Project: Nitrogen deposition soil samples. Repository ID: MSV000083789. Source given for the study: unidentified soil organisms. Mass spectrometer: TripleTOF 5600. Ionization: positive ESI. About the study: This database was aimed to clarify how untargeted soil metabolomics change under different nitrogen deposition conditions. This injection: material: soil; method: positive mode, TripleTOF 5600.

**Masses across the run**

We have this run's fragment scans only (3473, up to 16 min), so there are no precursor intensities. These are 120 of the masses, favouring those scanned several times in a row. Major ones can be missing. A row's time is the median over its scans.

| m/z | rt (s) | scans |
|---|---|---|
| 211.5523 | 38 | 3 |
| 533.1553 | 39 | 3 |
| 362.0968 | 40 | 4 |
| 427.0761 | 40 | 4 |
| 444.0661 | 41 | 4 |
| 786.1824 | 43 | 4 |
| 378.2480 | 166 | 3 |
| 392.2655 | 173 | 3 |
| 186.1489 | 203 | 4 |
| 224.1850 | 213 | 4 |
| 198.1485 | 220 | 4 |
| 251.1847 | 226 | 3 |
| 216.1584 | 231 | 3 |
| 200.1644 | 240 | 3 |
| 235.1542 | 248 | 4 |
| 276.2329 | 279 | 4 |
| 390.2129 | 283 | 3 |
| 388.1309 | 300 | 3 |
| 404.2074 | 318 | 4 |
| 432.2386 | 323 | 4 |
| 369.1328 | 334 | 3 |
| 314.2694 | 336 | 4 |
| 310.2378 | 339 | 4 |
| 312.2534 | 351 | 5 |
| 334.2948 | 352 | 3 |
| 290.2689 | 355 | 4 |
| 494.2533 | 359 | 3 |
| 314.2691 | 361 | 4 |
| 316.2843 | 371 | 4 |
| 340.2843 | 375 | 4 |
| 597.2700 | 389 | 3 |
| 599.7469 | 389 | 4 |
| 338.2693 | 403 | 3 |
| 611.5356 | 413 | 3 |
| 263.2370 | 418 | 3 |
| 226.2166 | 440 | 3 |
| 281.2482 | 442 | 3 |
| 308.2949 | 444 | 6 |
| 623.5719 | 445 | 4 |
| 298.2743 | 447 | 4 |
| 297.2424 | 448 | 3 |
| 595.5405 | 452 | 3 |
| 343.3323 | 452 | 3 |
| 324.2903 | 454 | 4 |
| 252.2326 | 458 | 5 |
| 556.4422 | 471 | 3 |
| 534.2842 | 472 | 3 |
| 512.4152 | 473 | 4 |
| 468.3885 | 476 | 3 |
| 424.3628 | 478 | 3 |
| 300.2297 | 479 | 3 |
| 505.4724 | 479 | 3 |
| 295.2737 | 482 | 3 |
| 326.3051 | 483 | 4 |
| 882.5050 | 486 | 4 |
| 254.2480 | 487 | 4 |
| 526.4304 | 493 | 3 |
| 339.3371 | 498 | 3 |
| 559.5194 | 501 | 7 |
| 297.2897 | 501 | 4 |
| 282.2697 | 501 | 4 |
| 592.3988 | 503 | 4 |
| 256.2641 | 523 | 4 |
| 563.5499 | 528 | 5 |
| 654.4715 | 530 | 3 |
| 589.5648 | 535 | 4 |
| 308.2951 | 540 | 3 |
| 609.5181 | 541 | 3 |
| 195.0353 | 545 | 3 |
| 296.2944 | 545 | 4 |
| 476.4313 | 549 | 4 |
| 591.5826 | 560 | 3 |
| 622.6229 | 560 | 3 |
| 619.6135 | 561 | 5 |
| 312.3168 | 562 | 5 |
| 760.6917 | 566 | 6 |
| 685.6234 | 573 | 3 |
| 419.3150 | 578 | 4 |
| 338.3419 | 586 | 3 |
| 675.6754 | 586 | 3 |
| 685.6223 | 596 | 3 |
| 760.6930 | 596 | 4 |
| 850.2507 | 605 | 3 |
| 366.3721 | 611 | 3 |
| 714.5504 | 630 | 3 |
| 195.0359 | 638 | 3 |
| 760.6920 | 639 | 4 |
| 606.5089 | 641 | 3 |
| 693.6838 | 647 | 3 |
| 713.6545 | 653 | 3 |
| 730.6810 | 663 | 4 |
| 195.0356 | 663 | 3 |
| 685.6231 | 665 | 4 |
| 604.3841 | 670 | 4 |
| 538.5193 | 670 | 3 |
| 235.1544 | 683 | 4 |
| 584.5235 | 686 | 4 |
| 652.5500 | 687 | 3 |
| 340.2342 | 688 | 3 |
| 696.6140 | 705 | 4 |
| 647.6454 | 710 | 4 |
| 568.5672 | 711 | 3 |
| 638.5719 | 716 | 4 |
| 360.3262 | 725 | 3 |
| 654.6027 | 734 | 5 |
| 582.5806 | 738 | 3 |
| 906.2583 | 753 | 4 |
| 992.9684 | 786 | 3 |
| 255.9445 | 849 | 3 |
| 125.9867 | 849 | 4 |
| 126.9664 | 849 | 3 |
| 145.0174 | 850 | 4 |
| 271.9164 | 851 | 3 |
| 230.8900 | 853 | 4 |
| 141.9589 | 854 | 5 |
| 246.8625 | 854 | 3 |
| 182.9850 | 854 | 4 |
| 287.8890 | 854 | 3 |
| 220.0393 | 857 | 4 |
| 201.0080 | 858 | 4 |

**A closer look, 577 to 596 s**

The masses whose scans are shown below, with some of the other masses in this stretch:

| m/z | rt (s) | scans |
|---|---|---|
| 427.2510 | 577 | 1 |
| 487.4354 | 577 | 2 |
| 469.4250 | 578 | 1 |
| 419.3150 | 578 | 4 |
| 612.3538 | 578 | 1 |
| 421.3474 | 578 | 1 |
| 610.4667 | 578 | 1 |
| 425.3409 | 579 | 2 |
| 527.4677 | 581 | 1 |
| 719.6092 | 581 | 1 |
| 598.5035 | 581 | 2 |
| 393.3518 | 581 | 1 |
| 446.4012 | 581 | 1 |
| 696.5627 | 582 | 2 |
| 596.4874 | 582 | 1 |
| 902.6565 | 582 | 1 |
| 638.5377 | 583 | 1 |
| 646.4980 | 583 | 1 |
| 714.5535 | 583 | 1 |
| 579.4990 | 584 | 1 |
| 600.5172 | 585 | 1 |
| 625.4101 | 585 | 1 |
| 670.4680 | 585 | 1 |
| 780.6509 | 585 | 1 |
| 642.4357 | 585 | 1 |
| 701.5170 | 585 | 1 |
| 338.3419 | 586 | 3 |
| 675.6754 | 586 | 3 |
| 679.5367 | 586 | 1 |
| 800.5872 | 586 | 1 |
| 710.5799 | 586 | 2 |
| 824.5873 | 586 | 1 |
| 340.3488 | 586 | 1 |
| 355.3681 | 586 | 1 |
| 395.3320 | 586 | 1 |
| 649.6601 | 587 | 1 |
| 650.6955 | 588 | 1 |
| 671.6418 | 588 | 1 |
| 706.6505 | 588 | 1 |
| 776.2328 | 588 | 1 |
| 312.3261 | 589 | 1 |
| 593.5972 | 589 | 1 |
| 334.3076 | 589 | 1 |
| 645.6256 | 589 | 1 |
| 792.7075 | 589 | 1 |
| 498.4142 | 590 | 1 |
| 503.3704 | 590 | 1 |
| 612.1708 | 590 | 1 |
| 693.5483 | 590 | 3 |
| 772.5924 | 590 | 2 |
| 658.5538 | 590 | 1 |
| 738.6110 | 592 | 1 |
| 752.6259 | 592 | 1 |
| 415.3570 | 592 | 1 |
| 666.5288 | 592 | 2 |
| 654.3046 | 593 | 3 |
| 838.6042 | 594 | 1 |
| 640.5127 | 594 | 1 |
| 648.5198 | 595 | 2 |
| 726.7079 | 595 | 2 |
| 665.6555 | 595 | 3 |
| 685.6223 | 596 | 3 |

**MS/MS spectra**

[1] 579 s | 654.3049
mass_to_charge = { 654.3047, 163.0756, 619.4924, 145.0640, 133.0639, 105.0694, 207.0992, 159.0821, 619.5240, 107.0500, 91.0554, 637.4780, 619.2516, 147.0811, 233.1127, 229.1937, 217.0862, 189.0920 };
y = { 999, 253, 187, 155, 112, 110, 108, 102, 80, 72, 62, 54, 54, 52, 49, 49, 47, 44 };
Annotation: Small ions: 107.0500 C7H7O+, 105.0694 C8H9+, 91.0554 C7H7+. Commonly read as 91.0554 (benzyl or tropylium), though other structures fit. Formula: undetermined. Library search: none.

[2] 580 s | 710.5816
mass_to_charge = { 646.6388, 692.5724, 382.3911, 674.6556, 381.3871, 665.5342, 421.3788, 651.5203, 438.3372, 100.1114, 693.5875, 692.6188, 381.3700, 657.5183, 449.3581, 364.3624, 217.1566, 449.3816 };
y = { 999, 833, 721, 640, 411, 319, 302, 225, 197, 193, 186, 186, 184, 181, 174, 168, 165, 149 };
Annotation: Precursor loses H2O to 692.5724. Small ions: 100.1114 C6H14N+. Formula: undetermined. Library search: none.

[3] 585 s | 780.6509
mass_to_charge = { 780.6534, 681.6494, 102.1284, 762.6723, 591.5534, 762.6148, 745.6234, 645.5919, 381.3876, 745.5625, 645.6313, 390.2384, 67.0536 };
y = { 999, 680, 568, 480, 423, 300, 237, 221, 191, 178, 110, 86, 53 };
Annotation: Small ions: 102.1284 C6H16N+, 67.0536 C5H7+. Formula: undetermined. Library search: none.

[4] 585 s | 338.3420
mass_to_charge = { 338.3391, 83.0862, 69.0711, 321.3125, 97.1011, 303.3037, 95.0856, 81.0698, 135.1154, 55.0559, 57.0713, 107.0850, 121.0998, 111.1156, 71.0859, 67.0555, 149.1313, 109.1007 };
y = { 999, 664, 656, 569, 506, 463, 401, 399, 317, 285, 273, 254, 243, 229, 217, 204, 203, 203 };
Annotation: Precursor loses H2O + NH3 to 303.3037. Small ions: 109.1007 C8H13+, 107.0850 C8H11+, 97.1011 C7H13+, 95.0856 C7H11+, 83.0862 C6H11+, 81.0698 C6H9+, 71.0859 C5H11+. Formula: undetermined. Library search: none.

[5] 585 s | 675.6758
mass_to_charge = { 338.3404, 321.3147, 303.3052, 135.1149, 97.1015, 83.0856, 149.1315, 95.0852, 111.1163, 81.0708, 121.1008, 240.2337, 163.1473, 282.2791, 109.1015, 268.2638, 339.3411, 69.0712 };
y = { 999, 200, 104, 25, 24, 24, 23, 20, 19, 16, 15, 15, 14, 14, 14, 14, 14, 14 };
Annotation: Ion formula C44H87N2O2+; adduct and structure open.
Fragment ions:
- 303.3052: C22H39+
- 321.3147: C22H41O+
- 338.3404: C22H44NO+

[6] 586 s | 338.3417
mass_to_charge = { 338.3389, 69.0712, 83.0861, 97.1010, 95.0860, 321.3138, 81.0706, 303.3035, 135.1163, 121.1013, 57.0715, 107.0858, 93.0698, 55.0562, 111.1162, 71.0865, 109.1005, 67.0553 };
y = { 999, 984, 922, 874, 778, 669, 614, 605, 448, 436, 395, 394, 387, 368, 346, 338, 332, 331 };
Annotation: C22H43NO, seen as [M+H]+: FA 22:1 amide.
Fragment ions:
- 67.0553: C5H7+
- 71.0865: C5H11+
- 81.0706: C6H9+
- 83.0861: C6H11+
- 93.0698: C7H9+
- 95.0860: C7H11+
- 97.1010: C7H13+
- 107.0858: C8H11+
- 109.1005: C8H13+
- 111.1162: C8H15+
- 121.1013: C9H13+
- 135.1163: C10H15+
- 303.3035: C22H39+ loss of H2O + NH3
- 321.3138: C22H41O+ loss of NH3
- 338.3389: precursor

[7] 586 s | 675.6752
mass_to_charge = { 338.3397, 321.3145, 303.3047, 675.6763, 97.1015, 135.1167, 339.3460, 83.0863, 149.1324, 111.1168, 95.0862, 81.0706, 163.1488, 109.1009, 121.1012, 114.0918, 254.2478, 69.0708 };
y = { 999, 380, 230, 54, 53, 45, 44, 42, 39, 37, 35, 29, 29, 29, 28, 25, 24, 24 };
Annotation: Comes out with scan 6, and together they fit one molecule, C22H43NO, as [M+H]+ there and [2M+H]+ here. So this ion is probably C44H87N2O2+.
Fragment ions:
- 83.0863: C6H11+
- 97.1015: C7H13+
- 135.1167: C10H15+
- 303.3047: C22H39+
- 321.3145: C22H41O+
- 338.3397: C22H44NO+
- 675.6763: precursor

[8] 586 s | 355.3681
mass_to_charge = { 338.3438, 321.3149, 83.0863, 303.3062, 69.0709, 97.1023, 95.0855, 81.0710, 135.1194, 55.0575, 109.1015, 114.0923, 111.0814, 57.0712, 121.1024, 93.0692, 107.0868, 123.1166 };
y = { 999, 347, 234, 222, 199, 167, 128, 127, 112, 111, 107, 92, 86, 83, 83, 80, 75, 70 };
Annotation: Elutes with scan 6, and together they fit one molecule, C22H43NO, as [M+H]+ there and [M+NH4]+ here. That would make the ion C22H47N2O+.
Fragment ions:
- 69.0709: C5H9+
- 81.0710: C6H9+
- 83.0863: C6H11+
- 93.0692: C7H9+
- 95.0855: C7H11+
- 97.1023: C7H13+
- 109.1015: C8H13+
- 111.0814: C7H11O+
- 114.0923: C6H12NO+
- 123.1166: C9H15+
- 338.3438: C22H44NO+ loss of NH3

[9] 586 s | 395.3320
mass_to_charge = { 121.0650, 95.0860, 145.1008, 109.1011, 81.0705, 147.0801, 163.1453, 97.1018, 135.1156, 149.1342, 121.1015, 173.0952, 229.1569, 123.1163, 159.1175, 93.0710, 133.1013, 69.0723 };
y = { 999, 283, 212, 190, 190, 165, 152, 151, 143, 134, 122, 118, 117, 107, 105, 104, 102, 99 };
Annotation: Ion C28H43O+, likely [M+H]+ of C28H42O; structure open. Likely class: Steroids and steroid derivatives.
Possible structures for C28H42O [M+H]+ (probability):
- 24-methylenecholesta-1,4-dien-3-one, C=C(CCC(C)C1CCC2C3CCC4=CC(=O)C=CC4(C)C3CCC12C)C(C)C 0.18
- other 0.82
Fragment ions:
- 81.0705: C6H9+
- 93.0710: C7H9+
- 95.0860: C7H11+
- 97.1018: C7H13+
- 109.1011: C8H13+
- 121.0650: C8H9O+
- 121.1015: C9H13+
- 123.1163: C9H15+
- 133.1013: C10H13+
- 145.1008: C11H13+
- 147.0801: C10H11O+
- 159.1175: C12H15+
- 173.0952: C12H13O+

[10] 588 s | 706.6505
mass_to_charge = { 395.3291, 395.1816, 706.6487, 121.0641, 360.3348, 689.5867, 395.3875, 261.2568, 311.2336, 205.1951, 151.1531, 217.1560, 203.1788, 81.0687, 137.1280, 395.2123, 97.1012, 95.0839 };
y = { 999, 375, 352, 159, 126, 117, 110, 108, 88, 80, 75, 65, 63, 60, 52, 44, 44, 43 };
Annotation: Best ion formula, uncertain: C48H84NO2+.
Fragment ions:
- 97.1012: C7H13+
- 121.0641: C8H9O+
- 203.1788: C15H23+
- 205.1951: C15H25+
- 261.2568: C19H33+
- 395.3291: C28H43O+
- 395.3875: C26H51O2+
- 706.6487: precursor

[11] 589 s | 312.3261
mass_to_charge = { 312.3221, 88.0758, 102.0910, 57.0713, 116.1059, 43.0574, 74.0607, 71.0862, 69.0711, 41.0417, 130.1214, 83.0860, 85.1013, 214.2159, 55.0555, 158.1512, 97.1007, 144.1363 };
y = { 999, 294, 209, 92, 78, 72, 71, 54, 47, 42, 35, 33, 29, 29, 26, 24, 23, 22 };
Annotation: Small ions: 97.1007 C7H13+, 88.0758 C4H10NO+, 85.1013 C6H13+, 83.0860 C6H11+, 74.0607 C3H8NO+, 71.0862 C5H11+. Formula: undetermined. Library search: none.

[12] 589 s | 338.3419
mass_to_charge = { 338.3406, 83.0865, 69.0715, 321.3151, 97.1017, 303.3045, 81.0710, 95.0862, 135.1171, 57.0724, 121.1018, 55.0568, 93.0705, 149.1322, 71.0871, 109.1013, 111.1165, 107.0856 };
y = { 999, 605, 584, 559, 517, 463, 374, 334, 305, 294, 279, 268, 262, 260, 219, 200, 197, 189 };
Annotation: Ion C22H44NO+, likely [M+H]+ of C22H43NO; structure open.
Fragment ions:
- 81.0710: C6H9+
- 83.0865: C6H11+
- 93.0705: C7H9+
- 95.0862: C7H11+
- 97.1017: C7H13+
- 107.0856: C8H11+
- 109.1013: C8H13+
- 111.1165: C8H15+
- 121.1018: C9H13+
- 135.1171: C10H15+
- 149.1322: C11H17+
- 303.3045: C22H39+ loss of H2O + NH3
- 321.3151: C22H41O+ loss of NH3
- 338.3406: precursor

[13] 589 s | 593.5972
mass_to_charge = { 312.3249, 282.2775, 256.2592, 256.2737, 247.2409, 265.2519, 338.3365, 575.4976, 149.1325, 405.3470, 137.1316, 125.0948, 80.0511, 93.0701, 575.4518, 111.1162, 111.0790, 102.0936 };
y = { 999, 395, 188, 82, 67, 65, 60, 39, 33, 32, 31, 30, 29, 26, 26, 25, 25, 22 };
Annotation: Tentative formulas, best first: C38H77N2O2+ 0.68. Top candidate: [M+H]+ of C38H76N2O2. Assuming C38H77N2O2+: assigned product ions: 312.3249 C20H42NO+, 282.2775 C18H36NO+, 265.2519 C18H33O+, 247.2409 C18H31+. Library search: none.

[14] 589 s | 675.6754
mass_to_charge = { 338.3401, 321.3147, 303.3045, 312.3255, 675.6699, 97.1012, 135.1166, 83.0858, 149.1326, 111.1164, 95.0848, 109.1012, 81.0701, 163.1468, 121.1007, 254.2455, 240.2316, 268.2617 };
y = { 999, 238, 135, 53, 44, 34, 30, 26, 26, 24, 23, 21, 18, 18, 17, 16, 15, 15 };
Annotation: Comes out with scan 6, and the two masses fit one molecule, C22H43NO, as [M+H]+ there and [2M+H]+ here. That would make the ion C44H87N2O2+.
Fragment ions:
- 303.3045: C22H39+
- 312.3255: C20H42NO+
- 321.3147: C22H41O+
- 338.3401: C22H44NO+
- 675.6699: precursor

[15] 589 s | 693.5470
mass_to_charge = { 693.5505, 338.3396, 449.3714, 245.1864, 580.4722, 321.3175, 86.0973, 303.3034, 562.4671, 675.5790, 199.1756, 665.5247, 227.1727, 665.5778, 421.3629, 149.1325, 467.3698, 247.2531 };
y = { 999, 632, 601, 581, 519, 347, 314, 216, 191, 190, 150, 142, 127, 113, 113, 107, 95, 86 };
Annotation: Small ions: 149.1325 C11H17+, 86.0973 C5H12N+. Commonly read as 86.0973 (leucine or isoleucine immonium), though other structures fit. Formula: undetermined. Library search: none.

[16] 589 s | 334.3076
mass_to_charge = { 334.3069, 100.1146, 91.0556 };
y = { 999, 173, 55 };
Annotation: Ion formula C20H41NNaO+; adduct and structure open. Another ion of the same compound would help confirm this.

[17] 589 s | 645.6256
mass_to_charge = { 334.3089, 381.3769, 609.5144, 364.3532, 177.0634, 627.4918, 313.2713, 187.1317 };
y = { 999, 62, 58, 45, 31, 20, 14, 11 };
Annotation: [2M+Na]+ of C20H41NO; a weak lead is Icosanamide, CCCCCCCCCCCCCCCCCCCC(N)=O or something close to it. Another ion of the same compound would help confirm this.
Fragment ions:
- 364.3532: C22H47NNaO+

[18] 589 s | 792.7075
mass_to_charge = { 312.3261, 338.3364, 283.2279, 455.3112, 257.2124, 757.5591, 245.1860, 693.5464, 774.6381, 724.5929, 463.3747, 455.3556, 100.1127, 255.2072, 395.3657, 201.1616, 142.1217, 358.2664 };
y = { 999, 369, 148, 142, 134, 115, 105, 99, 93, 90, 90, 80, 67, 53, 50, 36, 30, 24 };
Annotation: Best ion formula, uncertain: C49H94NO6+.
Fragment ions:
- 257.2124: C15H29O3+
- 283.2279: C17H31O3+
- 312.3261: C20H42NO+
- 395.3657: C29H47+

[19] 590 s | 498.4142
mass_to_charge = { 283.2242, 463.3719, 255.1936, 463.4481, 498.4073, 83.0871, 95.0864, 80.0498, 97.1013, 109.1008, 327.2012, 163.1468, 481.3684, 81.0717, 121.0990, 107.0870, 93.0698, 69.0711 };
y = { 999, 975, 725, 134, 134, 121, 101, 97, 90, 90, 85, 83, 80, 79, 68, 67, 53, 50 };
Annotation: Small ions: 109.1008 C8H13+, 97.1013 C7H13+, 95.0864 C7H11+, 93.0698 C7H9+, 80.0498 C5H6N+. Formula: undetermined. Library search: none.

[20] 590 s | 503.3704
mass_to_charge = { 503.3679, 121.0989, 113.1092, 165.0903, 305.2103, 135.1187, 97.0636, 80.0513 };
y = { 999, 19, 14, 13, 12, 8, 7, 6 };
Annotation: Best ion formula, uncertain: C29H52NaO5+.
Fragment ions:
- 165.0903: C10H13O2+
- 503.3679: precursor

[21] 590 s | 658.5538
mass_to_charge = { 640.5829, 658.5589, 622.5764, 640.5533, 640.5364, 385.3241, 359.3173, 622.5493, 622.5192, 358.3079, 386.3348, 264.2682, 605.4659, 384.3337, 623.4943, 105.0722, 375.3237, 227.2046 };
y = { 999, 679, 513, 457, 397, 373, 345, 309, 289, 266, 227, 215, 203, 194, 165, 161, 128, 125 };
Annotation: Precursor loses HCl to 622.5764. Formula: undetermined. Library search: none.

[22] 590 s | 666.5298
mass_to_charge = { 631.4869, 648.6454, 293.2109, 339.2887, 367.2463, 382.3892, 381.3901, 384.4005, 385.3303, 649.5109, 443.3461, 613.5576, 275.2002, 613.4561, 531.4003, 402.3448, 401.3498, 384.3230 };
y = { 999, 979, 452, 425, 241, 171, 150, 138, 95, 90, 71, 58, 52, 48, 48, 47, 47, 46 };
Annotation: Best ion formula, uncertain: C39H72NO7+.

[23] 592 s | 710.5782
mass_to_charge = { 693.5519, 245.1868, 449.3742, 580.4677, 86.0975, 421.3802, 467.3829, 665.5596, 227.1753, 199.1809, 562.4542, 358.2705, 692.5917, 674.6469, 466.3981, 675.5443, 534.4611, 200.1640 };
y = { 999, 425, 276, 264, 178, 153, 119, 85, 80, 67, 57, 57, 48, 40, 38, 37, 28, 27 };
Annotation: Best ion formula, uncertain: C39H76N5O6+.
Fragment ions:
- 86.0975: C5H12N+
- 199.1809: C11H23N2O+
- 227.1753: C12H23N2O2+
- 245.1868: C12H25N2O3+
- 358.2705: C18H36N3O4+
- 421.3802: C26H49N2O2+
- 449.3742: C27H49N2O3+
- 580.4677: C33H62N3O5+ loss of C6H14N2O
- 665.5596: C38H73N4O5+ loss of CH3NO
- 693.5519: C39H73N4O6+ loss of NH3

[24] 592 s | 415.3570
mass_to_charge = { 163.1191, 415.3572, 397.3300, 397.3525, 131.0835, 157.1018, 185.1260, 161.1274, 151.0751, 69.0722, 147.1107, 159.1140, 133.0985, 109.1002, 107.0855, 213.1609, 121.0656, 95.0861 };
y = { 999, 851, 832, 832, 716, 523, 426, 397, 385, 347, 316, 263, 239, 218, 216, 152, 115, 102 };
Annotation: Best ion formula, uncertain: C28H47O2+.

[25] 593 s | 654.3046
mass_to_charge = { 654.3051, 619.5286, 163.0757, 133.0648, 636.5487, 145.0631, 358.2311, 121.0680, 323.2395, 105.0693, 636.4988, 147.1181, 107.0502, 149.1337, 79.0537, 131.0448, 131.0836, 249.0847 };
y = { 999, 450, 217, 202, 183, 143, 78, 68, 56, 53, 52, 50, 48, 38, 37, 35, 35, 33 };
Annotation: Best ion formula, uncertain: C39H44NO8+.

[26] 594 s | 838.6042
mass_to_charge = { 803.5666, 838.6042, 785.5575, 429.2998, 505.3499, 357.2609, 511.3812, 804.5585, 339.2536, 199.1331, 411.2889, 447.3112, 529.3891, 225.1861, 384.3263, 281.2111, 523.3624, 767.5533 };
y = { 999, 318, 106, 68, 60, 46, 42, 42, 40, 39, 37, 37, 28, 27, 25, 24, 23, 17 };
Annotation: Ion C47H84NO11+, likely [M+NH4]+ of C47H80O11; structure open.
Fragment ions:
- 429.2998: C27H41O4+
- 505.3499: C30H49O6+
- 511.3812: C26H55O9+
- 785.5575: C47H77O9+ loss of 2 H2O + NH3
- 803.5666: C47H79O10+ loss of H2O + NH3
- 804.5585: C46H78NO10+
- 838.6042: precursor

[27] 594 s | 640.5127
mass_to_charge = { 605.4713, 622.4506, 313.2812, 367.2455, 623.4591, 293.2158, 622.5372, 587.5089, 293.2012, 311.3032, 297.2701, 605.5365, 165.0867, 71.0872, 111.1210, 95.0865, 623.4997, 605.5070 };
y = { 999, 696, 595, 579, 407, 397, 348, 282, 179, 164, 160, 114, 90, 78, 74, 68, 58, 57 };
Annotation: Best ion formula, uncertain: C37H70NO7+. This scan alone may not settle the call.

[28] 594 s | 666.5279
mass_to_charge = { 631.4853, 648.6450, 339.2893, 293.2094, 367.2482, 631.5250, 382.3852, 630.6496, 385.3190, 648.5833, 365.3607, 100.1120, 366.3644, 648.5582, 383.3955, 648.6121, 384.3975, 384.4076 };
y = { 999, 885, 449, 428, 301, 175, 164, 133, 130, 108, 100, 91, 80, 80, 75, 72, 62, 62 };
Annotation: Ion formula C39H72NO7+; adduct and structure open.

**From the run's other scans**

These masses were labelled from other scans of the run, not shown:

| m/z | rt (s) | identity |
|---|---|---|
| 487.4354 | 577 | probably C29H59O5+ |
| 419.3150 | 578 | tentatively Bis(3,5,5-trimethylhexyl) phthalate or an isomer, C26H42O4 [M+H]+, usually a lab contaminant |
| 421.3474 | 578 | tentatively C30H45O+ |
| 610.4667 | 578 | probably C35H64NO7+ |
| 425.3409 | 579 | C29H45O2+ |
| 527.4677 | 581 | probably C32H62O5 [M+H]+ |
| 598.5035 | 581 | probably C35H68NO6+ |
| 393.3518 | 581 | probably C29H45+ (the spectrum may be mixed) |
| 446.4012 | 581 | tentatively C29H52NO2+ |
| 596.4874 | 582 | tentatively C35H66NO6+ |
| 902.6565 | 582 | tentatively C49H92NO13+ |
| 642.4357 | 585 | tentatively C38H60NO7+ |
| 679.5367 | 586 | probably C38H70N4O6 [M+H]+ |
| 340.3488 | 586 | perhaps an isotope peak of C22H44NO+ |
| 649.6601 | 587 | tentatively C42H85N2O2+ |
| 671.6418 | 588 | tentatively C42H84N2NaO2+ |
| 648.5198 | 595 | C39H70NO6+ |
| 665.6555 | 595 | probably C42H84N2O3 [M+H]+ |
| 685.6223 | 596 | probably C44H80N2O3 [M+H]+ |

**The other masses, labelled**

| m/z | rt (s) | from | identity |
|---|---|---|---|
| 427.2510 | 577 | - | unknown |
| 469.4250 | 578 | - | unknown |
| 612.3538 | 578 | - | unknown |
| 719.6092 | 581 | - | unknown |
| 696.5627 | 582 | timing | probably [M+NH4]+ of the molecule that gives 679.5367 (C38H70N4O6) |
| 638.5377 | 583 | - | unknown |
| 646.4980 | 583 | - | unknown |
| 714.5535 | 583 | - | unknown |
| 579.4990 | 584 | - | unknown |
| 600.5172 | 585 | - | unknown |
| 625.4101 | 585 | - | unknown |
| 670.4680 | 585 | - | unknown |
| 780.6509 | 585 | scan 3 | unknown |
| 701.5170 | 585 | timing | probably [M+Na]+ of the molecule that gives 679.5367 (C38H70N4O6) |
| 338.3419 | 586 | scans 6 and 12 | putatively FA 22:1 amide, C22H43NO [M+H]+, usually a lab contaminant |
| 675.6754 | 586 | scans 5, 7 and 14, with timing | probably [2M+H]+ of the molecule that gives 338.3419 (putatively FA 22:1 amide), usually a lab contaminant |
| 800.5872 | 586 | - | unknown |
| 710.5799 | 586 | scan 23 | tentatively C39H76N5O6+ |
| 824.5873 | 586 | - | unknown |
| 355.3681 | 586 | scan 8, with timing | probably [M+NH4]+ of the molecule that gives 338.3419 (putatively FA 22:1 amide), usually a lab contaminant |
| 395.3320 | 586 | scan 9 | probably C28H42O [M+H]+ |
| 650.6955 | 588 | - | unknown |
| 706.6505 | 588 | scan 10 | tentatively C48H84NO2+ |
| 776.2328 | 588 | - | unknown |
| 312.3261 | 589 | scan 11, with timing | probably [M+H]+ of the molecule that gives 645.6256 (tentatively Icosanamide or an isomer) |
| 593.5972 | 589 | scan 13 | unknown |
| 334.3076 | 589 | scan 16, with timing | probably [M+Na]+ of the molecule that gives 645.6256 (tentatively Icosanamide or an isomer) |
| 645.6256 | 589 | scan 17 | tentatively Icosanamide or an isomer, C20H41NO [2M+Na]+ |
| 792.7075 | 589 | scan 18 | tentatively C49H94NO6+ |
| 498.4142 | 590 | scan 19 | unknown |
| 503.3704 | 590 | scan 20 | tentatively C29H52NaO5+ |
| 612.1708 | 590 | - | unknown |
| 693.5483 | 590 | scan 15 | unknown |
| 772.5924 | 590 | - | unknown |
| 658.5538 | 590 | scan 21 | unknown |
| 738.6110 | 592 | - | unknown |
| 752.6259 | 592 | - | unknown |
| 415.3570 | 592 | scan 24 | tentatively C28H47O2+ |
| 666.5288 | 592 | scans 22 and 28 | tentatively C39H72NO7+ |
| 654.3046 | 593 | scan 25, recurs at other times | tentatively C39H44NO8+ (perhaps background, or a peak's tail) |
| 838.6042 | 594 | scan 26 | probably C47H80O11 [M+NH4]+ |
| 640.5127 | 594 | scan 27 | tentatively C37H70NO7+ |
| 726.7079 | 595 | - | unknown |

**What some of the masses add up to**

- At 586 s, 3 masses probably come from one molecule, putatively FA 22:1 amide (C22H43NO), usually a lab contaminant: 338.3419 [M+H]+, 355.3681 [M+NH4]+ and 675.6754 [2M+H]+.
- At 586 s, 3 masses probably come from one molecule, C38H70N4O6: 679.5367 [M+H]+, 701.5170 [M+Na]+ and 696.5627 [M+NH4]+.
- At 589 s, 3 masses probably come from one molecule, tentatively Icosanamide or an isomer (C20H41NO): 645.6256 [2M+Na]+, 312.3261 [M+H]+ and 334.3076 [M+Na]+.